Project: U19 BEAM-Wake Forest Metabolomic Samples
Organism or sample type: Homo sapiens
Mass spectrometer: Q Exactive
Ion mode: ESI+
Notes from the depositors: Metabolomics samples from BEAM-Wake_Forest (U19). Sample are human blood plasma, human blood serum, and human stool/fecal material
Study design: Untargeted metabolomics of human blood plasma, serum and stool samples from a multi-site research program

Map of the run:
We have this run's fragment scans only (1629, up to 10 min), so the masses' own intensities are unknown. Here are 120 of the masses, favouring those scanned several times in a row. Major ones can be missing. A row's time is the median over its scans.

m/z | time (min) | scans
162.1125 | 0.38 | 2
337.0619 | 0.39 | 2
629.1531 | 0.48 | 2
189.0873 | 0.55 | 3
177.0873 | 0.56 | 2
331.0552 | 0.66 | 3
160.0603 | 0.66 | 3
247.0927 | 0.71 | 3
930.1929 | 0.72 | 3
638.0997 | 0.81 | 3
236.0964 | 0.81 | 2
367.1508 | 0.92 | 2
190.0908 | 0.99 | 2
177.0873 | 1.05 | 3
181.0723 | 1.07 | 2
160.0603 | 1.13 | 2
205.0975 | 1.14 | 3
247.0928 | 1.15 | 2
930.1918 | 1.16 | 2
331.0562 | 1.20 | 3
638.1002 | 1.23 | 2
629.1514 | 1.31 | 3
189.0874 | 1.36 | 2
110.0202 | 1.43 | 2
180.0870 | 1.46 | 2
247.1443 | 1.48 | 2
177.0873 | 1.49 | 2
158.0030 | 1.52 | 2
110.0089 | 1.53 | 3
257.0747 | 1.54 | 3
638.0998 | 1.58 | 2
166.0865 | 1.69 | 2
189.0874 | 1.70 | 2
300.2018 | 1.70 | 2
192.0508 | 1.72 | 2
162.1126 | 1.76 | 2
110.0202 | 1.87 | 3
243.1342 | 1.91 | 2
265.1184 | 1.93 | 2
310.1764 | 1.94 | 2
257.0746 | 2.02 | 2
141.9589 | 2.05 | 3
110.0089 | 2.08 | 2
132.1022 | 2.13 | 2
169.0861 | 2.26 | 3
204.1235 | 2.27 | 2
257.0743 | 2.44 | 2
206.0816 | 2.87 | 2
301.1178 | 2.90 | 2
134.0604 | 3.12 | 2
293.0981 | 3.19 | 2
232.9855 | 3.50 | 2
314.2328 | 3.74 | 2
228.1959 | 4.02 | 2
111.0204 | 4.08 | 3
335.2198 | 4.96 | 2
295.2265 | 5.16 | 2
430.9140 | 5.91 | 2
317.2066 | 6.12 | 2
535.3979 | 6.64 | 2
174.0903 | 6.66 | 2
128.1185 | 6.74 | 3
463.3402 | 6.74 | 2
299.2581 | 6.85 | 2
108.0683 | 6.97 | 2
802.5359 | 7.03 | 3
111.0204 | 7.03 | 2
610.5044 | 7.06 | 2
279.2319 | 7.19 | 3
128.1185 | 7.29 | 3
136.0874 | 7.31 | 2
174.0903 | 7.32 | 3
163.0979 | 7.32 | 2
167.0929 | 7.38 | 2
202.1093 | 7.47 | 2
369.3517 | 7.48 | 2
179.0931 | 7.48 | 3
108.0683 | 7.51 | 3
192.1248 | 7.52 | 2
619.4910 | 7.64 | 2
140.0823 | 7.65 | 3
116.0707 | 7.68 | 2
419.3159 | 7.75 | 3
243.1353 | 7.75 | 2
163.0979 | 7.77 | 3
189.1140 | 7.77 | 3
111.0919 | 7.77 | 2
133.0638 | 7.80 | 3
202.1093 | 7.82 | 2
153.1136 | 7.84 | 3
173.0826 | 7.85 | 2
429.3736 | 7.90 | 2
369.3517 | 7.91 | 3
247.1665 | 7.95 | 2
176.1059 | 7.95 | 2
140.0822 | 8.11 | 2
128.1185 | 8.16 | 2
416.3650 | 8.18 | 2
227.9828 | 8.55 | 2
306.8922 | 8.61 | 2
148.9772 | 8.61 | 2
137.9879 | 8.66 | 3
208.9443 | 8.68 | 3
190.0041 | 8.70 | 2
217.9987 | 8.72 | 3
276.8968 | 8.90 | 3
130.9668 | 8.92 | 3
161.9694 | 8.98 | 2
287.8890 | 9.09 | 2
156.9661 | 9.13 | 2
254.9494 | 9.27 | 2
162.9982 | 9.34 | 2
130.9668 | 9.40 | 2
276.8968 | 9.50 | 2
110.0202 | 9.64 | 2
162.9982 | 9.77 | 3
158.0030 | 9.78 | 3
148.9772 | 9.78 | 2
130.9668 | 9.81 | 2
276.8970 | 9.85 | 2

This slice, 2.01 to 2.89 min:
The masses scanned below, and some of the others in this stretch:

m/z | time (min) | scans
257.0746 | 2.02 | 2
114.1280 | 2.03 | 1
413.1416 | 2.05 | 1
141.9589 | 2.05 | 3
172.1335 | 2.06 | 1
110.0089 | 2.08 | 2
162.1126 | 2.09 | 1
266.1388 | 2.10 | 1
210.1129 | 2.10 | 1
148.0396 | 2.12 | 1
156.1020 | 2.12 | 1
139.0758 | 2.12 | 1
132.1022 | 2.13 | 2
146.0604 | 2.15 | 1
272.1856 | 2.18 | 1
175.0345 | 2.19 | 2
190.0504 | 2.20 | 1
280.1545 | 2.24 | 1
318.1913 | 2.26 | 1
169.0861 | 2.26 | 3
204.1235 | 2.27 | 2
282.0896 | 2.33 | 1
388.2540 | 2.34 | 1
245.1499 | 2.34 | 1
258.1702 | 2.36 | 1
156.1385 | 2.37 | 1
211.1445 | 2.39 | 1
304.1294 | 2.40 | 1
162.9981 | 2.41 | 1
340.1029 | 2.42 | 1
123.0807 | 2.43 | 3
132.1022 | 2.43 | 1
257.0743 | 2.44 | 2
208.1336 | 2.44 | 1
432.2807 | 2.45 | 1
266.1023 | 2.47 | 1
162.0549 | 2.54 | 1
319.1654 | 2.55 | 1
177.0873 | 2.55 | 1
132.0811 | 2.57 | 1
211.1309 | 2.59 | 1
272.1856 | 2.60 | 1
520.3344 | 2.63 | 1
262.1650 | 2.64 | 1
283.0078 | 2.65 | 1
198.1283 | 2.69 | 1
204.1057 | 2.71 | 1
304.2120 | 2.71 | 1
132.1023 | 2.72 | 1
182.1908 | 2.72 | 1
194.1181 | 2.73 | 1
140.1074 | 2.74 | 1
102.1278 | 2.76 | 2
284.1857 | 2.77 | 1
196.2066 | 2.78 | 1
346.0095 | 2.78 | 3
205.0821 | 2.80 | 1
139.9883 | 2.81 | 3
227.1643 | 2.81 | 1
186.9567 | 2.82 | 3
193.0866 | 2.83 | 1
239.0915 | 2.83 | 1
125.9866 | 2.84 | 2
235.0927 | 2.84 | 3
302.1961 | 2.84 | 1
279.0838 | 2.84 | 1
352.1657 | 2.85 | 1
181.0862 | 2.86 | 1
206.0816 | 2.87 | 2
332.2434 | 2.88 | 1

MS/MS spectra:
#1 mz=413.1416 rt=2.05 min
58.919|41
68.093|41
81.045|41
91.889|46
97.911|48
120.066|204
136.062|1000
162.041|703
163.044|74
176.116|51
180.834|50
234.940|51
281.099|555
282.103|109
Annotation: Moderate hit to N6-Threonylcarbamoyladenosine, OC1C(O)C(CO)OC1n1cnc2c(NC(=O)NC(C(=O)O)C(C)O)ncnc21; C15H20N6O8 as [M+H]+. The formula is firmer than the structure.
Assigned peaks: 120.066: C4H10NO3+ | 136.062: C5H6N5+ | 162.041: C6H4N5O+ | 281.099: C10H13N6O4+

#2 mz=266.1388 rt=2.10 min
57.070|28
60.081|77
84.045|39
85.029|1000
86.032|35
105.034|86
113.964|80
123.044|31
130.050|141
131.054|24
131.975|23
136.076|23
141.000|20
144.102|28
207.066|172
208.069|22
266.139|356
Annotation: Formula C14H20NO4, ion [M]+. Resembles Benzoyl-carnitine (C[N+](C)(C)CC(CC(=O)O)OC(=O)c1ccccc1) but not peak for peak; possibly an isomer.
Assigned peaks: 60.081: C3H10N+ | 85.029: C4H5O2+ | 105.034: C7H5O+ | 123.044: C7H7O2+ | 144.102: C7H14NO2+ | 207.066: C11H11O4+ loss of C3H9N | 266.139: C14H20NO4+ (precursor)

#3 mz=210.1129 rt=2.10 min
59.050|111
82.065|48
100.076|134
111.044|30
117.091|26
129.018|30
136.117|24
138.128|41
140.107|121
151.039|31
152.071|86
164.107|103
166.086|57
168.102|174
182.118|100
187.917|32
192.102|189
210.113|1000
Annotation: The ion is C11H16NO3+.
Assigned peaks: 59.050: C3H7O+ | 82.065: C5H8N+ | 100.076: C5H10NO+ | 111.044: C6H7O2+ loss of C5H9NO | 117.091: C6H13O2+ loss of C5H3NO | 138.128: C9H16N+ loss of C2O3 | 140.107: C8H14NO+ loss of C3H2O2 | 151.039: C8H7O3+ loss of C3H9N | 152.071: C8H10NO2+ loss of C3H6O | 164.107: C10H14NO+ loss of CH2O2 | 166.086: C9H12NO2+ loss of C2H4O | 168.102: C9H14NO2+ loss of C2H2O | 182.118: C10H16NO2+ loss of CO | 192.102: C11H14NO2+ loss of H2O | 210.113: C11H16NO3+ (precursor)

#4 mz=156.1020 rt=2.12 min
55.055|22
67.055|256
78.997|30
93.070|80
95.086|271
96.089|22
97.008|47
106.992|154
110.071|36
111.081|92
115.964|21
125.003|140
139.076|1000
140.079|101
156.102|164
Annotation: The ion is C8H14NO2+.
Assigned peaks: 67.055: C5H7+ loss of C3H7NO2 | 93.070: C7H9+ loss of CH5NO2 | 95.086: C7H11+ loss of CH3NO2 | 111.081: C7H11O+ loss of CH3NO | 139.076: C8H11O2+ loss of NH3 | 156.102: C8H14NO2+ (precursor)

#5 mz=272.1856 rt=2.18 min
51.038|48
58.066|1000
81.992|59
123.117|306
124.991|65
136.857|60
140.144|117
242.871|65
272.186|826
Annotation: Likely formula C14H25NO4 ([M+H]+, ion C14H26NO4+). Class: Fatty Acyls.
Chance of each structure for C14H25NO4 [M+H]+: COC(=O)CCC(=O)OC1CC(C)(C)NC(C)(C)C1 25% | CC1(C)CC(OC(=O)CCCC(=O)O)CC(C)(C)N1 23% | CC(CC(=O)OC1CC(C)(C)NC(C)(C)C1)C(=O)O 4% | other 48%
Assigned peaks: 58.066: C3H8N+ | 81.992: C3NO2+ | 123.117: C9H15+ | 140.144: C9H18N+ | 272.186: C14H26NO4+ (precursor)

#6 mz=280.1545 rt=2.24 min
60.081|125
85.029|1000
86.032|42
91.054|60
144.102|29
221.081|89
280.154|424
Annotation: Putatively Phenylacetyl-carnitine (C15H22NO4, [M]+): C[N+](C)(C)CC(CC(=O)O)OC(=O)Cc1ccccc1.
Assigned peaks: 60.081: C3H10N+ protonated trimethylamine | 85.029: C4H5O2+ acylcarnitine marker | 91.054: C7H7+ benzyl/tropylium | 144.102: C7H14NO2+ | 221.081: C12H13O4+ (*CC(CC(=O)O)OC(=O)Cc1ccccc1) | 280.154: C15H22NO4+ (precursor)

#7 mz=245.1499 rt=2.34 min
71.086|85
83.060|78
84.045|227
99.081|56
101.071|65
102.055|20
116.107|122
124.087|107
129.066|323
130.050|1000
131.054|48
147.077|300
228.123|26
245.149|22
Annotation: C11H20N2O4, [M+H]+, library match (level 2). SMILES CCCCCC(=O)NC(CCC(N)=O)C(=O)O.
Assigned peaks: 71.086: C5H11+ (*CCCCC) | 83.060: C4H7N2+ | 84.045: C4H6NO+ | 99.081: C6H11O+ (*C(=O)CCCCC) | 101.071: C4H9N2O+ | 102.055: C4H8NO2+ | 116.107: C6H14NO+ (*NC(=O)CCCCC) | 129.066: C5H9N2O2+ | 130.050: C5H8NO3+ (*C(CCC(N)=O)C(=O)O) | 147.077: C5H11N2O3+ (*NC(CCC(N)=O)C(=O)O) | 228.123: C11H18NO4+ loss of NH3 | 245.149: C11H21N2O4+ (precursor)

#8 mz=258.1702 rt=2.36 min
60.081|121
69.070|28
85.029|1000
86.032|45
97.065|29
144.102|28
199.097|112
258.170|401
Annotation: Fragments are those of a acylcarnitine. Mass fits CAR 6:1, C13H23NO4, as [M+H]+. Double-bond position and branching are not determined.
Assigned peaks: 60.081: C3H10N+ | 85.029: C4H5O2+ | 199.097: C10H15O4+ loss of C3H9N | 258.170: C13H24NO4+ (precursor)

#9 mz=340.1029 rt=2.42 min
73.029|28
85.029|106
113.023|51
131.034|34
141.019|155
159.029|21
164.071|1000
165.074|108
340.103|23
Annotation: The ion is C15H18NO8+. Class: Organooxygen compounds.
Assigned peaks: 85.029: C4H5O2+ | 113.023: C5H5O3+ | 141.019: C6H5O4+ | 164.071: C9H10NO2+ | 340.103: C15H18NO8+ (precursor)

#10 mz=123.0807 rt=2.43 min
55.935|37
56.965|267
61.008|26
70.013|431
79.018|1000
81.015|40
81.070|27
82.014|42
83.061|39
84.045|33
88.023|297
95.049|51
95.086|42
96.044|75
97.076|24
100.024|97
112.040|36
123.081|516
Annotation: Likely formula C8H10O ([M+H]+, ion C8H11O+).
Assigned peaks: 79.018: C5H3O+ loss of C3H8 | 95.049: C6H7O+ loss of C2H4 | 95.086: C7H11+ loss of CO | 123.081: C8H11O+ (precursor)

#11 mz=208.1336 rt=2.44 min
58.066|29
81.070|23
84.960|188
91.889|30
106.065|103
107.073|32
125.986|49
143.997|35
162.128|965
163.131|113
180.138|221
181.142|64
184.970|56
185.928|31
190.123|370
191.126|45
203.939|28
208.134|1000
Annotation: The ion is C12H18NO2+. Class: Pyridines and derivatives.
Assigned peaks: 106.065: C7H8N+ | 162.128: C11H16N+ loss of CH2O2 | 180.138: C11H18NO+ loss of CO | 190.123: C12H16NO+ loss of H2O | 208.134: C12H18NO2+ (precursor)

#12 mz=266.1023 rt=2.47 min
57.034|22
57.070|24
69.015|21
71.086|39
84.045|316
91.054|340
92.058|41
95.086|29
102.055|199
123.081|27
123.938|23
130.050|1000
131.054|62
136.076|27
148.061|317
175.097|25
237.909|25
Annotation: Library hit: N-Phenylacetylglutamic acid; C13H15NO5; [M+H]+; O=C(O)CCC(NC(=O)Cc1ccccc1)C(=O)O.
Assigned peaks: 84.045: C4H6NO+ | 91.054: C7H7+ benzyl/tropylium | 102.055: C4H8NO2+ | 130.050: C5H8NO3+ | 148.061: C5H10NO4+ (*NC(CCC(=O)O)C(=O)O)

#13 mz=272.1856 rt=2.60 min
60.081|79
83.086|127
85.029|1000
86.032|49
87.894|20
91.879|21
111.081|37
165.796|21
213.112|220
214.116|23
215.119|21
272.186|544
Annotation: [M+H]+ of CAR 7:1, C14H25NO4 (rule-based lipid annotation). Double-bond position and branching are not determined.
Assigned peaks: 60.081: C3H10N+ | 83.086: C6H11+ | 85.029: C4H5O2+ | 213.112: C11H17O4+ loss of C3H9N | 272.186: C14H26NO4+ (precursor)

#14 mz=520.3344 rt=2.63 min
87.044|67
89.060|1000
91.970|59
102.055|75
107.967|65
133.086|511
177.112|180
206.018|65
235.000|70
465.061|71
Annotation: C22H46O12, seen as [M+NH4]+; assigned to undecaethylene glycol, OCCOCCOCCOCCOCCOCCOCCOCCOCCOCCOCCO.
Chance of each structure for C22H46O12 [M+NH4]+: undecaethylene glycol, OCCOCCOCCOCCOCCOCCOCCOCCOCCOCCOCCO 94% | other 6%
Assigned peaks: 87.044: C4H7O2+ | 89.060: C4H9O2+ (*CCOCCO) | 133.086: C6H13O3+ (*CCOCCOCCO) | 177.112: C8H17O4+ (*CCOCCOCCOCCO)

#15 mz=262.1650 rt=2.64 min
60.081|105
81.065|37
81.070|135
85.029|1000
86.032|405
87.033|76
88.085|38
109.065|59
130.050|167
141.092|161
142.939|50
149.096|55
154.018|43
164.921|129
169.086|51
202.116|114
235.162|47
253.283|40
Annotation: CAR 5:0;O, C12H23NO5, [M+H]+; acylcarnitine by its class-specific fragments.
Assigned peaks: 60.081: C3H10N+ | 81.070: C6H9+ | 85.029: C4H5O2+ | 109.065: C7H9O+ | 130.050: C5H8NO3+ | 141.092: C8H13O2+ | 149.096: C10H13O+ | 169.086: C9H13O3+

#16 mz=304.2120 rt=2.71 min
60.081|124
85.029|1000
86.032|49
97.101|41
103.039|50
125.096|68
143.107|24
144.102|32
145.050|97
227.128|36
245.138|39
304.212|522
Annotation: Level 3: CAR 8:0;O | C15H29NO5 | [M+H]+. Only the carbons, unsaturation and extra oxygens of the chain are known.
Assigned peaks: 60.081: C3H10N+ | 85.029: C4H5O2+ | 97.101: C7H13+ | 103.039: C4H7O3+ | 125.096: C8H13O+ | 145.050: C6H9O4+ | 304.212: C15H30NO5+ (precursor)

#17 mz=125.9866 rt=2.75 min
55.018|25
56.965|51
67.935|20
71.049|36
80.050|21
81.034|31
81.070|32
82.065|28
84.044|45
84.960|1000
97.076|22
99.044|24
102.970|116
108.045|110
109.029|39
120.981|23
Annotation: Reads as calcium adduct ion (CaC3H4NO2+).

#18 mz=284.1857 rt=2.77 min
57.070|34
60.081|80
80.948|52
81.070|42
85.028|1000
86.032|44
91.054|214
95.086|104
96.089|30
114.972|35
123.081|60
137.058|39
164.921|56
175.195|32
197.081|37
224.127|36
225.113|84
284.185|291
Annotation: Level 3: CAR 8:2 | C15H25NO4 | [M+H]+.
Assigned peaks: 60.081: C3H10N+ | 81.070: C6H9+ | 85.028: C4H5O2+ | 91.054: C7H7+ | 95.086: C7H11+ | 123.081: C8H11O+ | 225.113: C12H17O4+ loss of C3H9N | 284.185: C15H26NO4+ (precursor)

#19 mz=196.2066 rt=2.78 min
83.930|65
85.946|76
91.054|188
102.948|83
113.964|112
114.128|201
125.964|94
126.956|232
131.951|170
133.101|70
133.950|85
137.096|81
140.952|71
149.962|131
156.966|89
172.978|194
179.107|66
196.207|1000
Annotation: Ion formula probably C13H26N+. This scan alone may not settle the call.

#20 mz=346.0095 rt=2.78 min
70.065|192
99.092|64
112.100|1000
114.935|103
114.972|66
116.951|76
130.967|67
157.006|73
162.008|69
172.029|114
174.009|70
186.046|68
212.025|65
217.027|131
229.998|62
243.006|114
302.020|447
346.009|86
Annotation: Reads as iron adduct ion (FeC10H14N2O8+). This scan alone may not settle the call.

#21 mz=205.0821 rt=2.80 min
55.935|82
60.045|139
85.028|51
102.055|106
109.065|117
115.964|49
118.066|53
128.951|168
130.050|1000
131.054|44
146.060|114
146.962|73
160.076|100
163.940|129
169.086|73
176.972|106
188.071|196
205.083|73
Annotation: Ion formula probably C7H13N2O5+. This spectrum alone may not be enough to confirm it.
Chance of each structure for C7H12N2O5 [M+H]+: O=CN(CCNCC(=O)O)CC(=O)O (in silico) 11% | glycyl-glutamate, NCC(=O)NC(CCC(=O)O)C(=O)O 6% | other 83%
Assigned peaks: 60.045: C2H6NO+ | 85.028: C4H5O2+ | 102.055: C4H8NO2+ | 130.050: C5H8NO3+ loss of C2H5NO2 | 205.083: C7H13N2O5+ (precursor)

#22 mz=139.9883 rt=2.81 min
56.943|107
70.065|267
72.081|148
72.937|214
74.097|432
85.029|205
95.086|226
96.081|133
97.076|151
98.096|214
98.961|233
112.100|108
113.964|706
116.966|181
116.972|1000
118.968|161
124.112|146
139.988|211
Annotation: Reads as inorganic or metal-containing ion.

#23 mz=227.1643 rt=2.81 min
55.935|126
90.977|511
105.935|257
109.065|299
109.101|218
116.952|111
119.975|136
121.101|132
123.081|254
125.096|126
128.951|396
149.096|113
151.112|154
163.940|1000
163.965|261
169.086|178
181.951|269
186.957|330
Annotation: Ion formula probably C13H23O3+. Some main peaks are unassigned, so the spectrum may be mixed.

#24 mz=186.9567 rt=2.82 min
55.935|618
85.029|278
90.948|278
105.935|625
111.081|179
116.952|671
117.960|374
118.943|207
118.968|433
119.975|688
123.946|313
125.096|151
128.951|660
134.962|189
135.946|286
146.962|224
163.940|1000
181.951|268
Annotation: Reads as inorganic or metal-containing ion.

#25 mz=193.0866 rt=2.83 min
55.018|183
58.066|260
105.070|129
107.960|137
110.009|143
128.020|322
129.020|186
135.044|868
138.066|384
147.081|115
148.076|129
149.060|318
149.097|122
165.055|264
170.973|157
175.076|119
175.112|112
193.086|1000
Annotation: The ion is C11H13O3+. This scan alone may not settle the call.
Assigned peaks: 55.018: C3H3O+ | 105.070: C8H9+ loss of C3H4O3 | 135.044: C8H7O2+ loss of C3H6O | 147.081: C10H11O+ loss of CH2O2 | 149.060: C9H9O2+ loss of C2H4O | 149.097: C10H13O+ loss of CO2 | 165.055: C9H9O3+ loss of C2H4 | 175.076: C11H11O2+ loss of H2O | 193.086: C11H13O3+ (precursor)

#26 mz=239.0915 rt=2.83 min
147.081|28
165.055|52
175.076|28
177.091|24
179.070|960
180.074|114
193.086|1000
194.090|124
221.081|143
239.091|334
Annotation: Likely formula C12H14O5 ([M+H]+, ion C12H15O5+).
Chance of each structure for C12H14O5 [M+H]+: 3-carboxy-4-methyl-5-propylene-2-furanpropanoic acid, CC=Cc1oc(CCC(=O)O)c(C(=O)O)c1C 40% | 3,4-dimethyl-5-carboxyethyl-2-furanacrylic acid, Cc1c(C=CC(=O)O)oc(CCC(=O)O)c1C 5% | other 55%
Assigned peaks: 165.055: C9H9O3+ loss of C3H6O2 | 179.070: C10H11O3+ loss of C2H4O2 | 193.086: C11H13O3+ loss of CH2O2 | 221.081: C12H13O4+ loss of H2O | 239.091: C12H15O5+ (precursor)

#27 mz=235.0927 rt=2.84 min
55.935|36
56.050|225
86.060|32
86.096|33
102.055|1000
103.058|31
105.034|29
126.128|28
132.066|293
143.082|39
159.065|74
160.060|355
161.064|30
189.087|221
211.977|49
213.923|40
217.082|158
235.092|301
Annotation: [M+H]+ of C8H14N2O6, probably Ethylenediaminetriacetic acid, O=C(O)CNCCN(CC(=O)O)CC(=O)O. Class: Carboxylic acids and derivatives.
Chance of each structure for C8H14N2O6 [M+H]+: Ethylenediaminetriacetic acid, O=C(O)CNCCN(CC(=O)O)CC(=O)O 70% | other 30%
Assigned peaks: 56.050: C3H6N+ | 102.055: C4H8NO2+ (*CCNCC(=O)O) | 132.066: C5H10NO3+ | 159.065: C7H11O4+ loss of CH4N2O2 | 160.060: C6H10NO4+ (*CCN(CC(=O)O)CC(=O)O) | 189.087: C7H13N2O4+ loss of CH2O2 | 217.082: C8H13N2O5+ loss of H2O | 235.092: C8H15N2O6+ (precursor)

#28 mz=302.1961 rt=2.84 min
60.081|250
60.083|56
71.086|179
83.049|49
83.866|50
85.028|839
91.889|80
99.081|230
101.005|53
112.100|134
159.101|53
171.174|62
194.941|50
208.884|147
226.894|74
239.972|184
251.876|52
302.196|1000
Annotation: Fragments are those of a acylcarnitine. Mass fits CAR 8:1;O, C15H27NO5, as [M+H]+. The places of the oxygens and of any double bond are not determined.
Assigned peaks: 60.081: C3H10N+ | 71.086: C5H11+ | 83.049: C5H7O+ | 85.028: C4H5O2+ | 99.081: C6H11O+ | 159.101: C8H15O3+ | 171.174: C11H23O+ | 302.196: C15H28NO5+ (precursor)

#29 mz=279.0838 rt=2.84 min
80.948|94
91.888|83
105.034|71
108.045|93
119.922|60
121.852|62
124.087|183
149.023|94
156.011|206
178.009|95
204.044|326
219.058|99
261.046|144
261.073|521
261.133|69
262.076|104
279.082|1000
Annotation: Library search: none. No confident formula. Neutral losses: H2O to 261.073. By mass alone: 124.087 C6H10N3+, 108.045 C6H6NO+.

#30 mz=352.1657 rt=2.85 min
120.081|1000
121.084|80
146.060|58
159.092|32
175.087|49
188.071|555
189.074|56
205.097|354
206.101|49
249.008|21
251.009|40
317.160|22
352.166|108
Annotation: [M+H]+ of H-phe-trp-oh (C20H21N3O3); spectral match. NC(Cc1ccccc1)C(=O)NC(Cc1c[nH]c2ccccc12)C(=O)O Stereochemistry is not determined.
Assigned peaks: 120.081: C8H10N+ phenylalanine immonium | 146.060: C9H8NO+ | 159.092: C10H11N2+ tryptophan immonium | 175.087: C10H11N2O+ | 188.071: C11H10NO2+ (*C(Cc1c[nH]c2ccccc12)C(=O)O) | 205.097: C11H13N2O2+ (*NC(Cc1c[nH]c2ccccc12)C(=O)O) | 352.166: C20H22N3O3+ (precursor)

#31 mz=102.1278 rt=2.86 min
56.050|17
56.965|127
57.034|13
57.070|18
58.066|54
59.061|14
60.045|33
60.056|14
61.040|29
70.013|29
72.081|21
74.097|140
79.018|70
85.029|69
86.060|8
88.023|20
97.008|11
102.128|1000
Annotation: Likely formula C6H15N ([M+H]+, ion C6H16N+).

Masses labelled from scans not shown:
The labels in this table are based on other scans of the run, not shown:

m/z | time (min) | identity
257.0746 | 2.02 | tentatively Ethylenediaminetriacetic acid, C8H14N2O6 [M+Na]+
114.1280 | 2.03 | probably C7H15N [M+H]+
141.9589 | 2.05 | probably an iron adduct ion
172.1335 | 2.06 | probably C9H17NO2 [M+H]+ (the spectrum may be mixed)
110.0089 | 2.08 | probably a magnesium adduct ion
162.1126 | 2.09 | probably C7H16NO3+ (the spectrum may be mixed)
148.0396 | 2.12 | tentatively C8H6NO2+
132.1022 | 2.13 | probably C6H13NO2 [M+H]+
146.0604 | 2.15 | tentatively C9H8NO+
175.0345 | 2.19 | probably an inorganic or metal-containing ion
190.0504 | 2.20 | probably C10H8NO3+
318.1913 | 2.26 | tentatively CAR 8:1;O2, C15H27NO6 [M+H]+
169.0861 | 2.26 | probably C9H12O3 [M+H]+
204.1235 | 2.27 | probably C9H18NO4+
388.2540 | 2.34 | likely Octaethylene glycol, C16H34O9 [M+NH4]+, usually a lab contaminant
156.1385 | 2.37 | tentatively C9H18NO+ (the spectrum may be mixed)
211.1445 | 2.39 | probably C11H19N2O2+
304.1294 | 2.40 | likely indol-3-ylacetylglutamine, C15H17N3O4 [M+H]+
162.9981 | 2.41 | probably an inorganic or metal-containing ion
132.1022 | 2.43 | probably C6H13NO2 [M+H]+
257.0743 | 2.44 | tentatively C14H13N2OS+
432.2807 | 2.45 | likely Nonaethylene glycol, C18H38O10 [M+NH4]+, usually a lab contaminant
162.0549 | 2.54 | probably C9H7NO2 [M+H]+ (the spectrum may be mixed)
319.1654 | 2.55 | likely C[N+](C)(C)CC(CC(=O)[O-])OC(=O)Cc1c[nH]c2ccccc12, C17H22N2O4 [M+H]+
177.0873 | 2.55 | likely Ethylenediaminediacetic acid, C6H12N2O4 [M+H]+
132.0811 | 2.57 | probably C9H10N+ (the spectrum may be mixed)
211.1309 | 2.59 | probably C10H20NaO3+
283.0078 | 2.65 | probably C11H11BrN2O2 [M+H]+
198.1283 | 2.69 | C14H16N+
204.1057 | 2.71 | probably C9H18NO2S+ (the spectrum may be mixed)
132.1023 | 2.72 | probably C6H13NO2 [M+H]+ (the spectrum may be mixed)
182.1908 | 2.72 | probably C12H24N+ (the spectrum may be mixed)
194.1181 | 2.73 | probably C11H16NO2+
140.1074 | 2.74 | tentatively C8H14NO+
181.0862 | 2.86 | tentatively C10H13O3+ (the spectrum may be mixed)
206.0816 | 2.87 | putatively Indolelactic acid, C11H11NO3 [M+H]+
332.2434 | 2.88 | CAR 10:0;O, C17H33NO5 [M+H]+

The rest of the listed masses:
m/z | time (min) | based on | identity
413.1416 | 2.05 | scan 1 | tentatively N6-Threonylcarbamoyladenosine or an isomer, C15H20N6O8 [M+H]+
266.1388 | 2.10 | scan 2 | tentatively Benzoyl-carnitine or an isomer, C14H20NO4 [M]+
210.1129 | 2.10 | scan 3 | C11H16NO3+
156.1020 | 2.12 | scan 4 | C8H14NO2+
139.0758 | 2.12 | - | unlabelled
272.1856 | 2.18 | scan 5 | probably C14H25NO4 [M+H]+
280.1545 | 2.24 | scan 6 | putatively Phenylacetyl-carnitine, C15H22NO4 [M]+
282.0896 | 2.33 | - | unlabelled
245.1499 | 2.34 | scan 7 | putatively CCCCCC(=O)NC(CCC(N)=O)C(=O)O, C11H20N2O4 [M+H]+
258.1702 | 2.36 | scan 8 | CAR 6:1, C13H23NO4 [M+H]+
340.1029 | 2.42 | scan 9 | C15H18NO8+
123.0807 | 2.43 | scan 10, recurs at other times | probably C8H10O [M+H]+ (perhaps background, or a peak's tail)
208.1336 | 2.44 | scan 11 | C12H18NO2+
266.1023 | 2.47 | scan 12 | putatively N-Phenylacetylglutamic acid, C13H15NO5 [M+H]+
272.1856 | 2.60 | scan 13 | CAR 7:1, C14H25NO4 [M+H]+
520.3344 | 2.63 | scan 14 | undecaethylene glycol, C22H46O12 [M+NH4]+, usually a lab contaminant
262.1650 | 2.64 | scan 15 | CAR 5:0;O, C12H23NO5 [M+H]+
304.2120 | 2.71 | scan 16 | CAR 8:0;O, C15H29NO5 [M+H]+
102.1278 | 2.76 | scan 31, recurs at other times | probably C6H15N [M+H]+ (perhaps background, or a peak's tail)
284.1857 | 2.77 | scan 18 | CAR 8:2, C15H25NO4 [M+H]+
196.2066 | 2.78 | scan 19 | tentatively C13H26N+
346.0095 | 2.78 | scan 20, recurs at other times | probably an iron adduct ion (perhaps background, or a peak's tail)
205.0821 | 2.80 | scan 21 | tentatively C7H13N2O5+
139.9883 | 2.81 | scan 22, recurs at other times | probably an inorganic or metal-containing ion (perhaps background, or a peak's tail)
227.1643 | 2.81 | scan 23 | tentatively C13H23O3+ (the spectrum may be mixed)
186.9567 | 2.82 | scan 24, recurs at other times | probably an inorganic or metal-containing ion (perhaps background, or a peak's tail)
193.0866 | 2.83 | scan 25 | probably C11H13O3+
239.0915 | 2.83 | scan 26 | probably C12H14O5 [M+H]+
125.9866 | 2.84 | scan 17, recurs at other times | probably a calcium adduct ion (perhaps background, or a peak's tail)
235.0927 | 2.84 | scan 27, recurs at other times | likely Ethylenediaminetriacetic acid, C8H14N2O6 [M+H]+ (perhaps background, or a peak's tail)
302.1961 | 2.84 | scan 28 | CAR 8:1;O, C15H27NO5 [M+H]+
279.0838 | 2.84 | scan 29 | unlabelled
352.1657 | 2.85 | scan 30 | putatively H-phe-trp-oh, C20H21N3O3 [M+H]+